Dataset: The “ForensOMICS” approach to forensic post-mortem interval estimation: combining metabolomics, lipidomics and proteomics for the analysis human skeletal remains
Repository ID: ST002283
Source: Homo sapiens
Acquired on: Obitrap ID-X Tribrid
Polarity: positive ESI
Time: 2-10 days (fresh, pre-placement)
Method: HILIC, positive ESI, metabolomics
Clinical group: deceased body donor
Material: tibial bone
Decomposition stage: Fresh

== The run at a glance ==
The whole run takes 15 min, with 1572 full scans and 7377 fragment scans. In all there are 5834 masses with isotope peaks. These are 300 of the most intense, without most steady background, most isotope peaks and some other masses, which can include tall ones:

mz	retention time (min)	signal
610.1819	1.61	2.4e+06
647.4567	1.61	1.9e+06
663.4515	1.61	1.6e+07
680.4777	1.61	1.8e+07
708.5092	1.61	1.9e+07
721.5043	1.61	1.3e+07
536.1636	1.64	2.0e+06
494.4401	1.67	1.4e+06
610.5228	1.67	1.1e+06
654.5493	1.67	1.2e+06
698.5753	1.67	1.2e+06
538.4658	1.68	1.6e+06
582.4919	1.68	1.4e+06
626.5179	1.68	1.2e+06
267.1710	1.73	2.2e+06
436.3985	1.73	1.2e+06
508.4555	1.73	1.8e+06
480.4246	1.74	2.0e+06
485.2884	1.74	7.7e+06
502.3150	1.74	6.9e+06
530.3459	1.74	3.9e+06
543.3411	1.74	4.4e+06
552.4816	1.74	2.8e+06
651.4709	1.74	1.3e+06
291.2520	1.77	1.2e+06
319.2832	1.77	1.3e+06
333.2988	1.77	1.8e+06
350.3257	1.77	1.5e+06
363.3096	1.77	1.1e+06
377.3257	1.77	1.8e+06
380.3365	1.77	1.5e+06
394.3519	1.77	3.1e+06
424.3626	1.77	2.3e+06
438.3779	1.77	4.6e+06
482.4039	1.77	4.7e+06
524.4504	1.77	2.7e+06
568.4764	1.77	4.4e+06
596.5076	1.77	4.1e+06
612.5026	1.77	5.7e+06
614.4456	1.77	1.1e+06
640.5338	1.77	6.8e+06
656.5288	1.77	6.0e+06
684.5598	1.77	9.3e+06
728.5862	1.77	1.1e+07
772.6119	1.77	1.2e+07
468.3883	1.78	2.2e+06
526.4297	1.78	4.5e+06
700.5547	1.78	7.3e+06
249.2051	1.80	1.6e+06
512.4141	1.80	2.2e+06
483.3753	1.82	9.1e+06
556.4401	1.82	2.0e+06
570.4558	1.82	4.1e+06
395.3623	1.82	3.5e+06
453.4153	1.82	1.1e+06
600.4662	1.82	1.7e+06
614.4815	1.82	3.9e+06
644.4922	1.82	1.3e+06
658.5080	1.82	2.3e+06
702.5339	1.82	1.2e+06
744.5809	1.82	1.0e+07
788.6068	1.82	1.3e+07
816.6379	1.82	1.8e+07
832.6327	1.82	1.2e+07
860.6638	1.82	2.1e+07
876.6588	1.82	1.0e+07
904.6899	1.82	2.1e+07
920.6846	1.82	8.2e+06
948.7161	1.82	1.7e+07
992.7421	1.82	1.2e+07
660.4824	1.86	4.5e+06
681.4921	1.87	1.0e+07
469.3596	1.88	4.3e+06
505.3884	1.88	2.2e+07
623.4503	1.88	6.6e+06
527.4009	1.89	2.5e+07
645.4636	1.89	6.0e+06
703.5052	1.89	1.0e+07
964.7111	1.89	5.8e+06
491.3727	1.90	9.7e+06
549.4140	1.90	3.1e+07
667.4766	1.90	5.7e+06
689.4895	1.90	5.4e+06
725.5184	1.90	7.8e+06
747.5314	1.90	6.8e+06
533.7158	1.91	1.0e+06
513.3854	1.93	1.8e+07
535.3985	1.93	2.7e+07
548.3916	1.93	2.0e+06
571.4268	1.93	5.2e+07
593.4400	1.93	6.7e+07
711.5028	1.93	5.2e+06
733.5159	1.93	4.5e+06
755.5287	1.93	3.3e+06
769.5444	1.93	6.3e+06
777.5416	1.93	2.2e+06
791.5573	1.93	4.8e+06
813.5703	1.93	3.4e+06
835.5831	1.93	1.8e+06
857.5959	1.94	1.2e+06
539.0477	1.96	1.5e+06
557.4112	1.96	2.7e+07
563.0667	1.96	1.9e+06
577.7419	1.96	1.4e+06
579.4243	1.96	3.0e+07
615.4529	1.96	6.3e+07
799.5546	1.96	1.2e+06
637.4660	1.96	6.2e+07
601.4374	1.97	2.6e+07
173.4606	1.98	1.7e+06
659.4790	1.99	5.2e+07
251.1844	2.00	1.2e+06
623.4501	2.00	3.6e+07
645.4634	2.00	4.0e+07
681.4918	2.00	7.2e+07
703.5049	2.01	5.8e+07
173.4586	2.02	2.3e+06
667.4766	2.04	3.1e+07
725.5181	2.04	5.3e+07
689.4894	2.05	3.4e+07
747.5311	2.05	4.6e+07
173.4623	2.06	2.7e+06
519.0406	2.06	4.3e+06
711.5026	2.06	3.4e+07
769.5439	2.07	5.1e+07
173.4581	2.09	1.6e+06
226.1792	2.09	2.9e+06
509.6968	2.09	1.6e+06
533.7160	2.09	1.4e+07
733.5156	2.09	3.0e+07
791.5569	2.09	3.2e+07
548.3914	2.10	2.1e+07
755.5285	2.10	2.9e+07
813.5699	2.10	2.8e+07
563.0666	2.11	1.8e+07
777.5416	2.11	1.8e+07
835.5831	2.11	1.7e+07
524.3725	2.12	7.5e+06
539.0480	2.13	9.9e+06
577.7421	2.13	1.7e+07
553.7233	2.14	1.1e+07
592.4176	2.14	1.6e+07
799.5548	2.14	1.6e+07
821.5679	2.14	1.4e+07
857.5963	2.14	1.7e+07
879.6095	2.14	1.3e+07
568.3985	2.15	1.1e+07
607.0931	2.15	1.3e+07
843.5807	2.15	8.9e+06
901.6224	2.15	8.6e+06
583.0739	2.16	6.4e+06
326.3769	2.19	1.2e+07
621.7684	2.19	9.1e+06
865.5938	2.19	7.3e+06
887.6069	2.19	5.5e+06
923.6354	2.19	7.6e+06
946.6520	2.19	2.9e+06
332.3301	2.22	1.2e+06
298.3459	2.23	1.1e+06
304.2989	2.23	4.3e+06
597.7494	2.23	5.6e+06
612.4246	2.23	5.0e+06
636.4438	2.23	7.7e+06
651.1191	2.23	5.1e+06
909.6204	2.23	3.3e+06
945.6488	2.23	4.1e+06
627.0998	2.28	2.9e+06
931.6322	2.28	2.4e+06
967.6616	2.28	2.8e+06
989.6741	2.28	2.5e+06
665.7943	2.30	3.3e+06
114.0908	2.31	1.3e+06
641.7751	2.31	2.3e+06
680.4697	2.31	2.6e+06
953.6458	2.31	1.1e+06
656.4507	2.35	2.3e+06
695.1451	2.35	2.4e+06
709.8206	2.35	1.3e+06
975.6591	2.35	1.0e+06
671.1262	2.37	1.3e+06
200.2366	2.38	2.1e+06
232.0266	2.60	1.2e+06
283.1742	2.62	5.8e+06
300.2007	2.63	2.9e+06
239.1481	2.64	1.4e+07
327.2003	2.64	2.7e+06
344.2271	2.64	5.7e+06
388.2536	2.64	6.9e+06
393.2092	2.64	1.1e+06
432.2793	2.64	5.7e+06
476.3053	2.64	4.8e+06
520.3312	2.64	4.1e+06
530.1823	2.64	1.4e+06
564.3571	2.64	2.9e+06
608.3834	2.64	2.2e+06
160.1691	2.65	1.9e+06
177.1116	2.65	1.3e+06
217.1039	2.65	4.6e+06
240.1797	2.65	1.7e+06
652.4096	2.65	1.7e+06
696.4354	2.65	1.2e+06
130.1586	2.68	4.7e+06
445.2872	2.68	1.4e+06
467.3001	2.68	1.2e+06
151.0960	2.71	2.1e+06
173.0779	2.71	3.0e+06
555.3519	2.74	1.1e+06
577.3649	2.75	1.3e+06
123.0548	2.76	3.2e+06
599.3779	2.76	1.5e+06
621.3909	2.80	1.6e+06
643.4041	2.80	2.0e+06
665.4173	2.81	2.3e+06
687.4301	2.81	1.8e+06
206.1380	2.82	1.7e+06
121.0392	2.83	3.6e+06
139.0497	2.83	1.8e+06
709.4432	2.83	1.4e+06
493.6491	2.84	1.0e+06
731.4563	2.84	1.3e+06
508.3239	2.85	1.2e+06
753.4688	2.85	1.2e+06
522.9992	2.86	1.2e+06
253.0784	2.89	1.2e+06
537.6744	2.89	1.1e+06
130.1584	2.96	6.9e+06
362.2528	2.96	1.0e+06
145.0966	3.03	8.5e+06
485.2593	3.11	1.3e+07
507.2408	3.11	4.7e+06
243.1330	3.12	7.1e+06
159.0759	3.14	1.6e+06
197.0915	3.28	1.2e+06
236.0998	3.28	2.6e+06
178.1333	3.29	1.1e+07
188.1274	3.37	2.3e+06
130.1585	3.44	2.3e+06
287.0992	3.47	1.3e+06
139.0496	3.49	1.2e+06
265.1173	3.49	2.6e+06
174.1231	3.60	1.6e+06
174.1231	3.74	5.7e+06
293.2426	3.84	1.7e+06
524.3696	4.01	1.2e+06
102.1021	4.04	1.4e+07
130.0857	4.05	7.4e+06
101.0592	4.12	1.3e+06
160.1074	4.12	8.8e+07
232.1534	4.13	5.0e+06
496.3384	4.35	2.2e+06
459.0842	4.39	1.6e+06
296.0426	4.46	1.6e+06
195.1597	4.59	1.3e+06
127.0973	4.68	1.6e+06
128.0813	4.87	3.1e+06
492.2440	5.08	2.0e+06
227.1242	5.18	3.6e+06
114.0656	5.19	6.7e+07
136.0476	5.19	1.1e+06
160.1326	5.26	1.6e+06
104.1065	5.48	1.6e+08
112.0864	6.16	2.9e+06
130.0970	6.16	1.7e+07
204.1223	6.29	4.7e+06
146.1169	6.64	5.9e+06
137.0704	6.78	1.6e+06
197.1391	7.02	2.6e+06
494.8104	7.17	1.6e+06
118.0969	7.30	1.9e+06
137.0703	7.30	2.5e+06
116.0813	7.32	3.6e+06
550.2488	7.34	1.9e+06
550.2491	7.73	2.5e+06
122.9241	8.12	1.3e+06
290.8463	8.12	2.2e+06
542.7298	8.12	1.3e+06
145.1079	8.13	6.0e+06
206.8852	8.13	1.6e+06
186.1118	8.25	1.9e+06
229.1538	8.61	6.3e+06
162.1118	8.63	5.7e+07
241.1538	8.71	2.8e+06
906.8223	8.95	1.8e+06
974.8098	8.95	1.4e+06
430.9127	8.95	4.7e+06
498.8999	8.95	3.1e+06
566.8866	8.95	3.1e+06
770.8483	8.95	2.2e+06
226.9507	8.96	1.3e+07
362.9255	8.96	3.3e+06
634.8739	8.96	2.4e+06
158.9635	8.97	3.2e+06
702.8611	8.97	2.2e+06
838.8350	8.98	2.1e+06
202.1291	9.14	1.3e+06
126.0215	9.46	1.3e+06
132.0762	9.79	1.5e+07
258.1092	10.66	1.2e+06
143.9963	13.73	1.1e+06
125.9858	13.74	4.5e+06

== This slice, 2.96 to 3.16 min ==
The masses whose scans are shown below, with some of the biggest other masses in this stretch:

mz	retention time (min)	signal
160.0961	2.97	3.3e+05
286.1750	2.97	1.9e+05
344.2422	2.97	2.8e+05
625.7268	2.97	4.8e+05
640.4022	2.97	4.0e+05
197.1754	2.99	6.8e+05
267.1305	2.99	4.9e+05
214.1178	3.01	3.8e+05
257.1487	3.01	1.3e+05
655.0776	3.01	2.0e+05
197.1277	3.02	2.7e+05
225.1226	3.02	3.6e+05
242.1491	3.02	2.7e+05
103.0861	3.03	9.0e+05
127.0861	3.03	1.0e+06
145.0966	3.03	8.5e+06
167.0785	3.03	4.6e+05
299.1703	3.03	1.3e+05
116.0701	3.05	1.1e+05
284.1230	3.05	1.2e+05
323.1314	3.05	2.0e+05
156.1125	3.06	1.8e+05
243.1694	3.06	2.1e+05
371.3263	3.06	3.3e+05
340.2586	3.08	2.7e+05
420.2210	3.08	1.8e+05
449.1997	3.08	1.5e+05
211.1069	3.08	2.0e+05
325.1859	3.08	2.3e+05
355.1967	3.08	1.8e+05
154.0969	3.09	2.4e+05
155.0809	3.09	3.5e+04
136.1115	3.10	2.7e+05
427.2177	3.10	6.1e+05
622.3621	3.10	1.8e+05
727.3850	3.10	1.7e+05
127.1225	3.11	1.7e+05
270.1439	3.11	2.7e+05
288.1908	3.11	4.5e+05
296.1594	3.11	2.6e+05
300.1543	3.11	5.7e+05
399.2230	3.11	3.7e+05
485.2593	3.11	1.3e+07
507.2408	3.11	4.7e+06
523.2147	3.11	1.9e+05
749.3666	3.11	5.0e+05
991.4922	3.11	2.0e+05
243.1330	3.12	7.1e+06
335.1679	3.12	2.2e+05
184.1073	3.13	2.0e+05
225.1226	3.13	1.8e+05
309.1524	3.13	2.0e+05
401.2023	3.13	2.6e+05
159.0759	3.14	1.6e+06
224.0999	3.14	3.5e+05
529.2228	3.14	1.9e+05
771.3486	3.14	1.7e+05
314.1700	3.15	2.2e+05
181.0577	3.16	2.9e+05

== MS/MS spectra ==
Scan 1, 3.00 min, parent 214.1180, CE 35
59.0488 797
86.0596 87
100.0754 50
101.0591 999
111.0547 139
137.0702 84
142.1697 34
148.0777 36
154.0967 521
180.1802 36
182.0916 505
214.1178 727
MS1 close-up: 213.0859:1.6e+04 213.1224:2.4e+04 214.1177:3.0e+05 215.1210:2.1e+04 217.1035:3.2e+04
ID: C9H16N3O3+; most likely C9H15N3O3 as [M+H]+. No structure assigned.
Annotated peaks:
59.0488: C3H7O+ (C6H9N3O2 lost)
86.0596: C4H8NO+ (C5H8N2O2 lost)
100.0754: C5H10NO+ (C4H6N2O2 lost)
101.0591: C5H9O2+ (C4H7N3O lost)
111.0547: C5H7N2O+ (C4H9NO2 lost)
137.0702: C7H9N2O+ (C2H7NO2 lost)
154.0967: C7H12N3O+ (C2H4O2 lost)
182.0916: C8H12N3O2+ (CH4O lost)
214.1178: C9H16N3O3+ (precursor)

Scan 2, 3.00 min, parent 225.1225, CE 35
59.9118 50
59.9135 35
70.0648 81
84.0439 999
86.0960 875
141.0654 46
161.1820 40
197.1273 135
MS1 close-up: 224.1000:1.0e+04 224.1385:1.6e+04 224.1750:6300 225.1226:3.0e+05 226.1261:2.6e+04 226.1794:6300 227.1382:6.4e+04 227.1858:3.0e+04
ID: Ion formula C11H17N2O3+; adduct and structure open.
Annotated peaks:
70.0648: C4H8N+ (C7H9NO3 lost)
84.0439: C4H6NO+ (C7H11NO2 lost)
86.0960: C5H12N+ (C6H5NO3 lost)
141.0654: C6H9N2O2+ (C5H8O lost)
197.1273: C10H17N2O2+ (CO lost)
Possible structures (probability):
Pyroglutamylleucine, CC(C)CC(NC(=O)C1CCC(=O)N1)C(=O)O as [M+H-H2O]+: 0.14
CC(C)CC1NC(=O)C(CCC(=O)O)NC1=O as [M+H-H2O]+: 0.13
CC(C)CC1NC(=O)C2CC(=O)CN2C1=O as [M+H]+ (in silico): 0.03
something else: 0.70

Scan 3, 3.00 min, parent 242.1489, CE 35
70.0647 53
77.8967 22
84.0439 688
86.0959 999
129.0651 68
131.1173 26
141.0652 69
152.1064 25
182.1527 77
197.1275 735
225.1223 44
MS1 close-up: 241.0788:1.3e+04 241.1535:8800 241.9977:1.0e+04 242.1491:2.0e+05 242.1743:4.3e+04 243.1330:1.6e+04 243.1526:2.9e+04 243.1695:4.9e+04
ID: [M+H]+ of C11H19N3O3; a weak lead is CC(C)CC1NC(=O)C(CCC(N)=O)NC1=O or something close to it. Likely class: Carboxylic acids and derivatives.
Annotated peaks:
70.0647: C4H8N+ (C7H12N2O3 lost)
84.0439: C4H6NO+ (C7H14N2O2 lost)
86.0959: C5H12N+ (C6H8N2O3 lost)
129.0651: C5H9N2O2+ (C6H11NO lost)
141.0652: C6H9N2O2+ (C5H11NO lost)
197.1275: C10H17N2O2+ (CH3NO lost)
225.1223: C11H17N2O3+ (NH3 lost)

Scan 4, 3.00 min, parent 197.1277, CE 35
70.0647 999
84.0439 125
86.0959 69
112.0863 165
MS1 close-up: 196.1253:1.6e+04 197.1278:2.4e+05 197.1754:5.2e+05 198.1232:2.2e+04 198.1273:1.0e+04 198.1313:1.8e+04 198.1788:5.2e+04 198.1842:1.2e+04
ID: Elutes with scan 2, whose fragments include this mass, so it may be a piece formed before the scan. From this scan alone: Ion formula C10H17N2O2+; adduct and structure open.
Annotated peaks:
70.0647: C4H8N+ (C6H9NO2 lost)
84.0439: C4H6NO+ (C6H11NO lost)
86.0959: C5H12N+ (C5H5NO2 lost)

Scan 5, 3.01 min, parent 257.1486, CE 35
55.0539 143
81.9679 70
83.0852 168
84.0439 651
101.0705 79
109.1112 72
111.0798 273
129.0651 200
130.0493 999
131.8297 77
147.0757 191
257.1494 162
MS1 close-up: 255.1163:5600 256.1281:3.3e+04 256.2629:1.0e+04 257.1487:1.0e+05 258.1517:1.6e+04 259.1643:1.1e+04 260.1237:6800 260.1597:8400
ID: C12H21N2O4+; most likely C12H20N2O4 as [M+H]+. No structure assigned. Likely class: Carboxylic acids and derivatives.
Annotated peaks:
55.0539: C4H7+
83.0852: C6H11+ (C6H10N2O4 lost)
84.0439: C4H6NO+ (C8H15NO3 lost)
101.0705: C4H9N2O+ (C8H12O3 lost)
111.0798: C7H11O+ (C5H10N2O3 lost)
129.0651: C5H9N2O2+ (C7H12O2 lost)
130.0493: C5H8NO3+ (C7H13NO lost)
147.0757: C5H11N2O3+ (C7H10O lost)
257.1494: C12H21N2O4+ (precursor)
Possible structures for C12H20N2O4 [M+H]+ (probability):
N(2)-[(2E)-3-methylhex-2-enoyl]-glutamine, CCCC(C)=CC(=O)NC(CCC(N)=O)C(=O)O: 0.17
5-amino-2-(hept-2-enoylamino)-5-oxopentanoic acid, CCCCC=CC(=O)NC(CCC(N)=O)C(=O)O (in silico): 0.06
something else: 0.77

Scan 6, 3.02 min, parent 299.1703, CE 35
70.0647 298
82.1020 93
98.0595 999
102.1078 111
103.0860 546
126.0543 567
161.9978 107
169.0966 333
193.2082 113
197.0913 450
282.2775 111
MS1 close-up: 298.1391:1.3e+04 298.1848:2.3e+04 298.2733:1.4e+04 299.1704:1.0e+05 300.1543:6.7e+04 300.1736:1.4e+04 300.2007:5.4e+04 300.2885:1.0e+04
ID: C13H23N4O4+; most likely C13H22N4O4 as [M+H]+. No structure assigned.
Annotated peaks:
70.0647: C4H8N+
98.0595: C5H8NO+
103.0860: C4H11N2O+ (C9H12N2O3 lost)
126.0543: C6H8NO2+ (C7H15N3O2 lost)
169.0966: C8H13N2O2+ (C5H10N2O2 lost)
197.0913: C9H13N2O3+ (C4H10N2O lost)

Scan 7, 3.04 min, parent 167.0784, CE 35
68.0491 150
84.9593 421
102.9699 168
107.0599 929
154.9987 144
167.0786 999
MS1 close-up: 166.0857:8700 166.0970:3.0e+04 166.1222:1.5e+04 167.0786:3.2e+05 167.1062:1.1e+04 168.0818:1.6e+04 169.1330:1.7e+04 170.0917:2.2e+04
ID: C6H12N2NaO2+; most likely C6H12N2O2 as [M+Na]+. No structure assigned. Likely class: Carboxylic acids and derivatives. This ion alone may not settle the call.
Annotated peaks:
68.0491: C4H6N+ (C2H6NNaO2 lost)
107.0599: C6H7N2+
167.0786: C6H12N2NaO2+ (precursor)

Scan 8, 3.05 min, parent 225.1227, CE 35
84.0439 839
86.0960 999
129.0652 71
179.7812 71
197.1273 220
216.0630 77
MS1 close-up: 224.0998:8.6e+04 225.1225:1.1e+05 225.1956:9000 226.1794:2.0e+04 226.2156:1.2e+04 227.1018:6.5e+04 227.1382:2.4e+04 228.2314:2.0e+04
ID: Ion formula C11H17N2O3+; adduct and structure open. Likely class: Carboxylic acids and derivatives.
Annotated peaks:
84.0439: C4H6NO+ (C7H11NO2 lost)
86.0960: C5H12N+ (C6H5NO3 lost)
129.0652: C5H9N2O2+ (C6H8O lost)
197.1273: C10H17N2O2+ (CO lost)
Possible structures (probability):
Pyroglutamylleucine, CC(C)CC(NC(=O)C1CCC(=O)N1)C(=O)O as [M+H-H2O]+: 0.14
CC(C)CC1NC(=O)C(CCC(=O)O)NC1=O as [M+H-H2O]+: 0.13
CC(C)CC1NC(=O)C2CC(=O)CN2C1=O as [M+H]+ (in silico): 0.03
something else: 0.70

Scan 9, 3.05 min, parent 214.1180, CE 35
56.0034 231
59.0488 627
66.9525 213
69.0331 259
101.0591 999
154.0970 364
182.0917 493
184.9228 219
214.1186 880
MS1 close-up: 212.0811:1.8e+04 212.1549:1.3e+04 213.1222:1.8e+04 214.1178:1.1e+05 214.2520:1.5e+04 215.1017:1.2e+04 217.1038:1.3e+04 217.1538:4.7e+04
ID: C9H16N3O3+; most likely C9H15N3O3 as [M+H]+. No structure assigned.
Annotated peaks:
59.0488: C3H7O+ (C6H9N3O2 lost)
69.0331: C4H5O+ (C5H11N3O2 lost)
101.0591: C5H9O2+ (C4H7N3O lost)
154.0970: C7H12N3O+ (C2H4O2 lost)
182.0917: C8H12N3O2+ (CH4O lost)
214.1186: C9H16N3O3+ (precursor)

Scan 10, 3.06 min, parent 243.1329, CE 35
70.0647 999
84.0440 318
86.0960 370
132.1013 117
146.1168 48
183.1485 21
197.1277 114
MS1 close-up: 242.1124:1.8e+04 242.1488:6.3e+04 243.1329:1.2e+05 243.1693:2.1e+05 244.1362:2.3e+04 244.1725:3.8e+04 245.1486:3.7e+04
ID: Ion formula C11H19N2O4+; adduct and structure open.
Annotated peaks:
70.0647: C4H8N+ (C7H11NO4 lost)
84.0440: C4H6NO+ (C7H13NO3 lost)
86.0960: C5H12N+ (C6H7NO4 lost)
132.1013: C6H14NO2+ (C5H5NO2 lost)
146.1168: C7H16NO2+ (C4H3NO2 lost)
197.1277: C10H17N2O2+ (CH2O2 lost)

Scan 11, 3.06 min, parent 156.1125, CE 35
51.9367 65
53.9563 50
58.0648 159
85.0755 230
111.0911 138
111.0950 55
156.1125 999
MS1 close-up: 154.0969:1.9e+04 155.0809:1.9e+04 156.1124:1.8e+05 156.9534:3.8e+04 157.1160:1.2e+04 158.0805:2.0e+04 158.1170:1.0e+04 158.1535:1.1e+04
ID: Ion formula C7H14N3O+; adduct and structure open.
Annotated peaks:
58.0648: C3H8N+ (C4H6N2O lost)
85.0755: C4H9N2+ (C3H5NO lost)
111.0911: C6H11N2+ (CH3NO lost)
156.1125: C7H14N3O+ (precursor)

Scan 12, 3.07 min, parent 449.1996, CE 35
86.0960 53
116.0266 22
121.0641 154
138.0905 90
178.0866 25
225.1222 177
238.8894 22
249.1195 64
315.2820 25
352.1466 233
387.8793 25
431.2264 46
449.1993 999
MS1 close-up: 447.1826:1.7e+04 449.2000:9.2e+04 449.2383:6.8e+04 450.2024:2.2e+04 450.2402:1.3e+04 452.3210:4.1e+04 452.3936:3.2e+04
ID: Not annotated.

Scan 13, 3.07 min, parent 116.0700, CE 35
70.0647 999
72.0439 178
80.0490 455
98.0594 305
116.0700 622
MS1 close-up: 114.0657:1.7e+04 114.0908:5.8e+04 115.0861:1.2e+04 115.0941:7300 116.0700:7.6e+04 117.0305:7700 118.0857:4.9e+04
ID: Ion formula C5H10NO2+; adduct and structure open. Possibly formed in the source.
Annotated peaks:
70.0647: C4H8N+ (CH2O2 lost)
72.0439: C3H6NO+ (C2H4O lost)
80.0490: C5H6N+ (2 H2O lost)
98.0594: C5H8NO+ (H2O lost)
116.0700: C5H10NO2+ (precursor)

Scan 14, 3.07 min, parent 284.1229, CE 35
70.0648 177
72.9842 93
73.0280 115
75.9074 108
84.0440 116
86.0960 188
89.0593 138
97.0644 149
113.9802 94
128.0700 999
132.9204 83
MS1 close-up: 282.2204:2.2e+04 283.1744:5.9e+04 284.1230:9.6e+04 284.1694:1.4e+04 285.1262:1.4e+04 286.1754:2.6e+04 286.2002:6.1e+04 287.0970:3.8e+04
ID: Tentative composition C12H18N3O5+.
Annotated peaks:
70.0648: C4H8N+
73.0280: C3H5O2+
84.0440: C4H6NO+
86.0960: C5H12N+ (C7H6N2O5 lost)
89.0593: C4H9O2+ (C8H9N3O3 lost)
97.0644: C6H9O+ (C6H9N3O4 lost)
128.0700: C6H10NO2+ (C6H8N2O3 lost)

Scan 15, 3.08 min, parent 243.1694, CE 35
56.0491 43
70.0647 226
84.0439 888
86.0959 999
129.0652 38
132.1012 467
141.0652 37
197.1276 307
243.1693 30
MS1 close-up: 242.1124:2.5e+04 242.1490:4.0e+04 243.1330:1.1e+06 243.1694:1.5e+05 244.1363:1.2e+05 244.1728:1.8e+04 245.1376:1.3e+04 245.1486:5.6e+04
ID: Tentative composition C12H23N2O3+. The spectrum may be mixed.
Annotated peaks:
56.0491: C3H6N+ (C9H17NO3 lost)
70.0647: C4H8N+ (C8H15NO3 lost)
84.0439: C4H6NO+ (C8H17NO2 lost)
86.0959: C5H12N+ (C7H11NO3 lost)
132.1012: C6H14NO2+ (C6H9NO lost)
197.1276: C10H17N2O2+ (C2H6O lost)
243.1693: C12H23N2O3+ (precursor)

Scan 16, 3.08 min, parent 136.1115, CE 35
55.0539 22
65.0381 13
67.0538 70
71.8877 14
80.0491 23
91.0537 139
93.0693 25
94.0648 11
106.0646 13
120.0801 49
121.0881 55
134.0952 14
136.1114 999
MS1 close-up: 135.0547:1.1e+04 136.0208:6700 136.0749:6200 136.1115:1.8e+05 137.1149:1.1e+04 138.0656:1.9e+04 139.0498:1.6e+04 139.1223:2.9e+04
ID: Ion formula C9H14N+; adduct and structure open. This scan alone may not settle the call.
Annotated peaks:
55.0539: C4H7+ (C5H7N lost)
65.0381: C5H5+ (C4H9N lost)
67.0538: C5H7+ (C4H7N lost)
80.0491: C5H6N+ (C4H8 lost)
91.0537: C7H7+ (C2H7N lost)
93.0693: C7H9+ (C2H5N lost)
94.0648: C6H8N+ (C3H6 lost)
106.0646: C7H8N+ (C2H6 lost)
120.0801: C8H10N+ (CH4 lost)
121.0881: C8H11N+•
136.1114: C9H14N+ (precursor)

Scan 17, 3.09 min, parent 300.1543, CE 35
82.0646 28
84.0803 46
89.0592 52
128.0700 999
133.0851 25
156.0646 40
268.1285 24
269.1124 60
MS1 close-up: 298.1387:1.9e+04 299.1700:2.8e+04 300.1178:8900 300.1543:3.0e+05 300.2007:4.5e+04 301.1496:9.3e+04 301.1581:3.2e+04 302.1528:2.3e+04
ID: C13H22N3O5+; most likely C13H21N3O5 as [M+H]+. No structure assigned. Likely class: Carboxylic acids and derivatives.
Annotated peaks:
84.0803: C5H10N+
89.0592: C4H9O2+
128.0700: C6H10NO2+ (C7H12N2O3 lost)
156.0646: C7H10NO3+ (C6H12N2O2 lost)
269.1124: C12H17N2O5+ (CH5N lost)

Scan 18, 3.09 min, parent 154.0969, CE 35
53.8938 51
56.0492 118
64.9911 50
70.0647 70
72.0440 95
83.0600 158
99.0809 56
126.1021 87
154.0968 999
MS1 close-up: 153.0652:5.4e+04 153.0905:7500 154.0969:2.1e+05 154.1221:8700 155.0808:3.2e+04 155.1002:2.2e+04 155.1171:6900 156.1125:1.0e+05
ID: Ion formula C7H12N3O+; adduct and structure open.
Annotated peaks:
56.0492: C3H6N+ (C4H6N2O lost)
70.0647: C4H8N+ (C3H4N2O lost)
72.0440: C3H6NO+ (C4H6N2 lost)
83.0600: C4H7N2+ (C3H5NO lost)
99.0809: C6H11O+ (CHN3 lost)
126.1021: C6H12N3+ (CO lost)
154.0968: C7H12N3O+ (precursor)

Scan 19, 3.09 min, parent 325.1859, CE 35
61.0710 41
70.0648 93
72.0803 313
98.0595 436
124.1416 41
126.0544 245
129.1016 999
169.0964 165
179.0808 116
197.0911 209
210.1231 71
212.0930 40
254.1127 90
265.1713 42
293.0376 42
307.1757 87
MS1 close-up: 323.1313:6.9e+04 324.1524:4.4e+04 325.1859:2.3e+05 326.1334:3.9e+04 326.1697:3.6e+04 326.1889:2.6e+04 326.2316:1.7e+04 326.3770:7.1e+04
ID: C15H25N4O4+; most likely C15H24N4O4 as [M+H]+. No structure assigned. Likely class: Carboxylic acids and derivatives.
Annotated peaks:
70.0648: C4H8N+
72.0803: C4H10N+
98.0595: C5H8NO+
126.0544: C6H8NO2+ (C9H17N3O2 lost)
129.1016: C6H13N2O+ (C9H12N2O3 lost)
169.0964: C8H13N2O2+ (C7H12N2O2 lost)
179.0808: C9H11N2O2+ (C6H14N2O2 lost)
197.0911: C9H13N2O3+ (C6H12N2O lost)
210.1231: C10H16N3O2+ (C5H9NO2 lost)
254.1127: C11H16N3O4+ (C4H9N lost)
307.1757: C15H23N4O3+ (H2O lost)
Possible structures for C15H24N4O4 [M+H]+ (probability):
CC(NC(=O)C1CCCN1C=O)C(=O)NCC(=O)N1CCCC1 (in silico): 0.16
something else: 0.84

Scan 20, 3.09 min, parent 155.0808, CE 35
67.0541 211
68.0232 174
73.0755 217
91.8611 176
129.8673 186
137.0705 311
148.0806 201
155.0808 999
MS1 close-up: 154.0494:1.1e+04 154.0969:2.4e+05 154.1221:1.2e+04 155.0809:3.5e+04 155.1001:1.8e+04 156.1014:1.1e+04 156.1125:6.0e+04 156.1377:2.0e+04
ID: Ion formula C7H11N2O2+; adduct and structure open.
Annotated peaks:
67.0541: C5H7+ (C2H4N2O2 lost)
73.0755: C3H9N2+ (C4H2O2 lost)
137.0705: C7H9N2O+ (H2O lost)
155.0808: C7H11N2O2+ (precursor)

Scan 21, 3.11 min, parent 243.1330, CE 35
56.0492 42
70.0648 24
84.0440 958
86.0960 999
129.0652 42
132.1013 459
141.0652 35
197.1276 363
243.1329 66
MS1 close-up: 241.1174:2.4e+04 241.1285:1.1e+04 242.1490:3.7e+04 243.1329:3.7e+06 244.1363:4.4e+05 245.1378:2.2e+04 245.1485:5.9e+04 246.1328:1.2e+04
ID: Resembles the [M+H]+ spectrum of Pyroglutamylvaline (CC(C)C(NC(=O)C1CCC(=O)N1)C(=O)O, m/z 229.1183); the precursor differs by +CH2. (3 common, 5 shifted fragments) Formula C11H18N2O4, [M+H]+. Suggests one more CH2 (methylated form or homolog). The formula is firmer than the structure.
Annotated peaks:
56.0492: C3H6N+ (C8H13NO4 lost)
70.0648: C4H8N+ (C7H11NO4 lost)
84.0440: C4H6NO+ (C7H13NO3 lost)
86.0960: C5H12N+ (C6H7NO4 lost)
129.0652: C5H9N2O2+ (C6H10O2 lost)
132.1013: C6H14NO2+ (C5H5NO2 lost)
197.1276: C10H17N2O2+ (CH2O2 lost)
243.1329: C11H19N2O4+ (precursor)

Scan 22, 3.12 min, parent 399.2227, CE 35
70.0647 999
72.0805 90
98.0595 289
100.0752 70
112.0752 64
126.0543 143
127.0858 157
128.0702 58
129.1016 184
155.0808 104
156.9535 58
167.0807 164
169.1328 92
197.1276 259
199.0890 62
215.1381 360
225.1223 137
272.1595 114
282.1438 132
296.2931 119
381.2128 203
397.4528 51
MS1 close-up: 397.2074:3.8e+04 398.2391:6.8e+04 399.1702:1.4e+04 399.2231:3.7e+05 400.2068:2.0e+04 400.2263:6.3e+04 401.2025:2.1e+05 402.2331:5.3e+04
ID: C18H31N4O6+; most likely C18H30N4O6 as [M+H]+. No structure assigned.
Annotated peaks:
70.0647: C4H8N+
72.0805: C4H10N+
98.0595: C5H8NO+
100.0752: C5H10NO+
112.0752: C6H10NO+
126.0543: C6H8NO2+
127.0858: C6H11N2O+
128.0702: C6H10NO2+
129.1016: C6H13N2O+
155.0808: C7H11N2O2+
167.0807: C8H11N2O2+
169.1328: C9H17N2O+
197.1276: C10H17N2O2+
215.1381: C10H19N2O3+ (C8H12N2O3 lost)
225.1223: C11H17N2O3+ (C7H14N2O3 lost)
272.1595: C12H22N3O4+ (C6H9NO2 lost)
282.1438: C13H20N3O4+ (C5H11NO2 lost)

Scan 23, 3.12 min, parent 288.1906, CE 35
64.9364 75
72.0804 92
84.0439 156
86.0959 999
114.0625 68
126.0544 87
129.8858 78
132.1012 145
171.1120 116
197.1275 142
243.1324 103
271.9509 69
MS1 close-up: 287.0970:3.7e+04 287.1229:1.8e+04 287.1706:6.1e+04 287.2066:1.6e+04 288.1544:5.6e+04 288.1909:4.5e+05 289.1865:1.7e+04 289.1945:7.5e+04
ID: Tentative composition C13H26N3O4+.
Annotated peaks:
72.0804: C4H10N+
84.0439: C4H6NO+
86.0959: C5H12N+
126.0544: C6H8NO2+ (C7H18N2O2 lost)
132.1012: C6H14NO2+ (C7H12N2O2 lost)
171.1120: C8H15N2O2+ (C5H11NO2 lost)
197.1275: C10H17N2O2+ (C3H9NO2 lost)
243.1324: C11H19N2O4+ (C2H7N lost)

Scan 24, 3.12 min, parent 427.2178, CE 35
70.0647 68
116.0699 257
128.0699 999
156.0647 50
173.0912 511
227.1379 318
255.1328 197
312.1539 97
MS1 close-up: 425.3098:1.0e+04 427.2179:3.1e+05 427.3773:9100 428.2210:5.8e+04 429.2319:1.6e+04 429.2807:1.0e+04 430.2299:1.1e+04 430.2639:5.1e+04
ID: Tentative composition C19H31N4O7+.
Annotated peaks:
70.0647: C4H8N+
116.0699: C5H10NO2+
128.0699: C6H10NO2+
156.0647: C7H10NO3+
173.0912: C7H13N2O3+
227.1379: C11H19N2O3+
255.1328: C12H19N2O4+ (C7H12N2O3 lost)
312.1539: C14H22N3O5+ (C5H9NO2 lost)

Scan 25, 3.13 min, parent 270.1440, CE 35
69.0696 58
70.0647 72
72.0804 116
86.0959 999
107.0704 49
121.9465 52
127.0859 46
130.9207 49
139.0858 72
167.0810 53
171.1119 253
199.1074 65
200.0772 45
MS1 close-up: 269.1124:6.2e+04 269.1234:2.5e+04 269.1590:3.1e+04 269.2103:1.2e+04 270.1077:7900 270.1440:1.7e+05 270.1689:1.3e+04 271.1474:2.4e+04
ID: Tentative composition C12H20N3O4+.
Annotated peaks:
69.0696: C5H9+
70.0647: C4H8N+
72.0804: C4H10N+ (C8H10N2O4 lost)
86.0959: C5H12N+ (C7H8N2O4 lost)
107.0704: C4H11O3+ (C8H9N3O lost)
127.0859: C6H11N2O+ (C6H9NO3 lost)
139.0858: C7H11N2O+ (C5H9NO3 lost)
167.0810: C8H11N2O2+ (C4H9NO2 lost)
171.1119: C8H15N2O2+ (C4H5NO2 lost)
199.1074: C9H15N2O3+ (C3H5NO lost)

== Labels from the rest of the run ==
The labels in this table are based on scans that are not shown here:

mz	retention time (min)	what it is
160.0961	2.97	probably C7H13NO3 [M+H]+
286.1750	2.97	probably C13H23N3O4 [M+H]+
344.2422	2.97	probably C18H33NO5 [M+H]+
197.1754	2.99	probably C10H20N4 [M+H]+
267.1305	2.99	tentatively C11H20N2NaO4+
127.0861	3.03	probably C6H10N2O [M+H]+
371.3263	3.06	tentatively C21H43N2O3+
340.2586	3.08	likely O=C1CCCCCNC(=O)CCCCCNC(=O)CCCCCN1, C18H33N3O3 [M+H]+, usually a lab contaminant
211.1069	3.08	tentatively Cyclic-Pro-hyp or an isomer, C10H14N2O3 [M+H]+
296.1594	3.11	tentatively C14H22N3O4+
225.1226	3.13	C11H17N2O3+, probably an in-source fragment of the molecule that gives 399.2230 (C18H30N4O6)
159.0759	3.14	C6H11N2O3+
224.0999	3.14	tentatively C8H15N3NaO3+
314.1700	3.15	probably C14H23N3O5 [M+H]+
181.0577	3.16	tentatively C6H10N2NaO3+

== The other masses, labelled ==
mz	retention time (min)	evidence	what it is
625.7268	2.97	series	probably an ethoxylated polymer, one of a series with steps of C2H4O
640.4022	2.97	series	probably an ethoxylated polymer, one of a series with steps of C2H4O
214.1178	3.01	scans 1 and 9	probably C9H15N3O3 [M+H]+
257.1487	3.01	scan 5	probably C12H20N2O4 [M+H]+
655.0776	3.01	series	probably an ethoxylated polymer, one of a series with steps of C2H4O
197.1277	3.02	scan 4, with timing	C10H17N2O2+, probably an in-source fragment of the molecule that gives 225.1226 (C11H17N2O3+)
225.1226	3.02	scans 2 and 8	C11H17N2O3+
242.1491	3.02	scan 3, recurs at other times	tentatively CC(C)CC1NC(=O)C(CCC(N)=O)NC1=O or an isomer, C11H19N3O3 [M+H]+ (perhaps background, or a peak's tail)
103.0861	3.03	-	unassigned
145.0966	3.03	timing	probably [M+H]+ of the molecule that gives 167.0785 (C6H12N2O2)
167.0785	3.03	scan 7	probably C6H12N2O2 [M+Na]+
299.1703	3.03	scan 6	probably C13H22N4O4 [M+H]+
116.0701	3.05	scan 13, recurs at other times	C5H10NO2+ (perhaps background, or a peak's tail)
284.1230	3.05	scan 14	tentatively C12H18N3O5+
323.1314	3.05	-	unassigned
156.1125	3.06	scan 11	C7H14N3O+
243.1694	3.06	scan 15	tentatively C12H23N2O3+ (the spectrum may be mixed)
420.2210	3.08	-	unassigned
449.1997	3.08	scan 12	unassigned
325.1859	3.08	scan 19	probably C15H24N4O4 [M+H]+
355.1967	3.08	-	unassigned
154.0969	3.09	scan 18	C7H12N3O+
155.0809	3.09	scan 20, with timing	C7H11N2O2+, probably an in-source fragment of the molecule that gives 399.2230 (C18H30N4O6)
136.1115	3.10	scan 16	probably C9H14N+
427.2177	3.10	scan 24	tentatively C19H31N4O7+
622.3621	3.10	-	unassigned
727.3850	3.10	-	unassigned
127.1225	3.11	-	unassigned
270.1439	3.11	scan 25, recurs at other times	tentatively C12H20N3O4+ (perhaps background, or a peak's tail)
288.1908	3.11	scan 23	tentatively C13H26N3O4+
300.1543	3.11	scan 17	probably C13H21N3O5 [M+H]+
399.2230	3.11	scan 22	probably C18H30N4O6 [M+H]+
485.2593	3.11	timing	probably [2M+H]+ of the molecule that gives 243.1330 (C11H18N2O4)
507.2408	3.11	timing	probably [2M+Na]+ of the molecule that gives 243.1330 (C11H18N2O4)
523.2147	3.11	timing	probably [2M+K]+ of the molecule that gives 243.1330 (C11H18N2O4)
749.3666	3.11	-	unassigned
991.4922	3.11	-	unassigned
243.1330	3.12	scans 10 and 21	probably C11H18N2O4 [M+H]+
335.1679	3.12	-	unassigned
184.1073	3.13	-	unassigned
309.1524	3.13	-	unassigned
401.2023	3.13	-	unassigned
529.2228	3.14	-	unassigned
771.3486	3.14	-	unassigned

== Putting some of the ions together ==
- At 3.03 min, 2 masses probably come from one molecule, C6H12N2O2: 167.0785 [M+Na]+ and 145.0966 [M+H]+.
- At 3.11 min, 3 masses probably come from one molecule, C18H30N4O6: 399.2230 [M+H]+, 155.0809 fragment and 225.1226 fragment.
- At 3.12 min, 4 masses probably come from one molecule, C11H18N2O4: 243.1330 [M+H]+, 485.2593 [2M+H]+, 507.2408 [2M+Na]+ and 523.2147 [2M+K]+.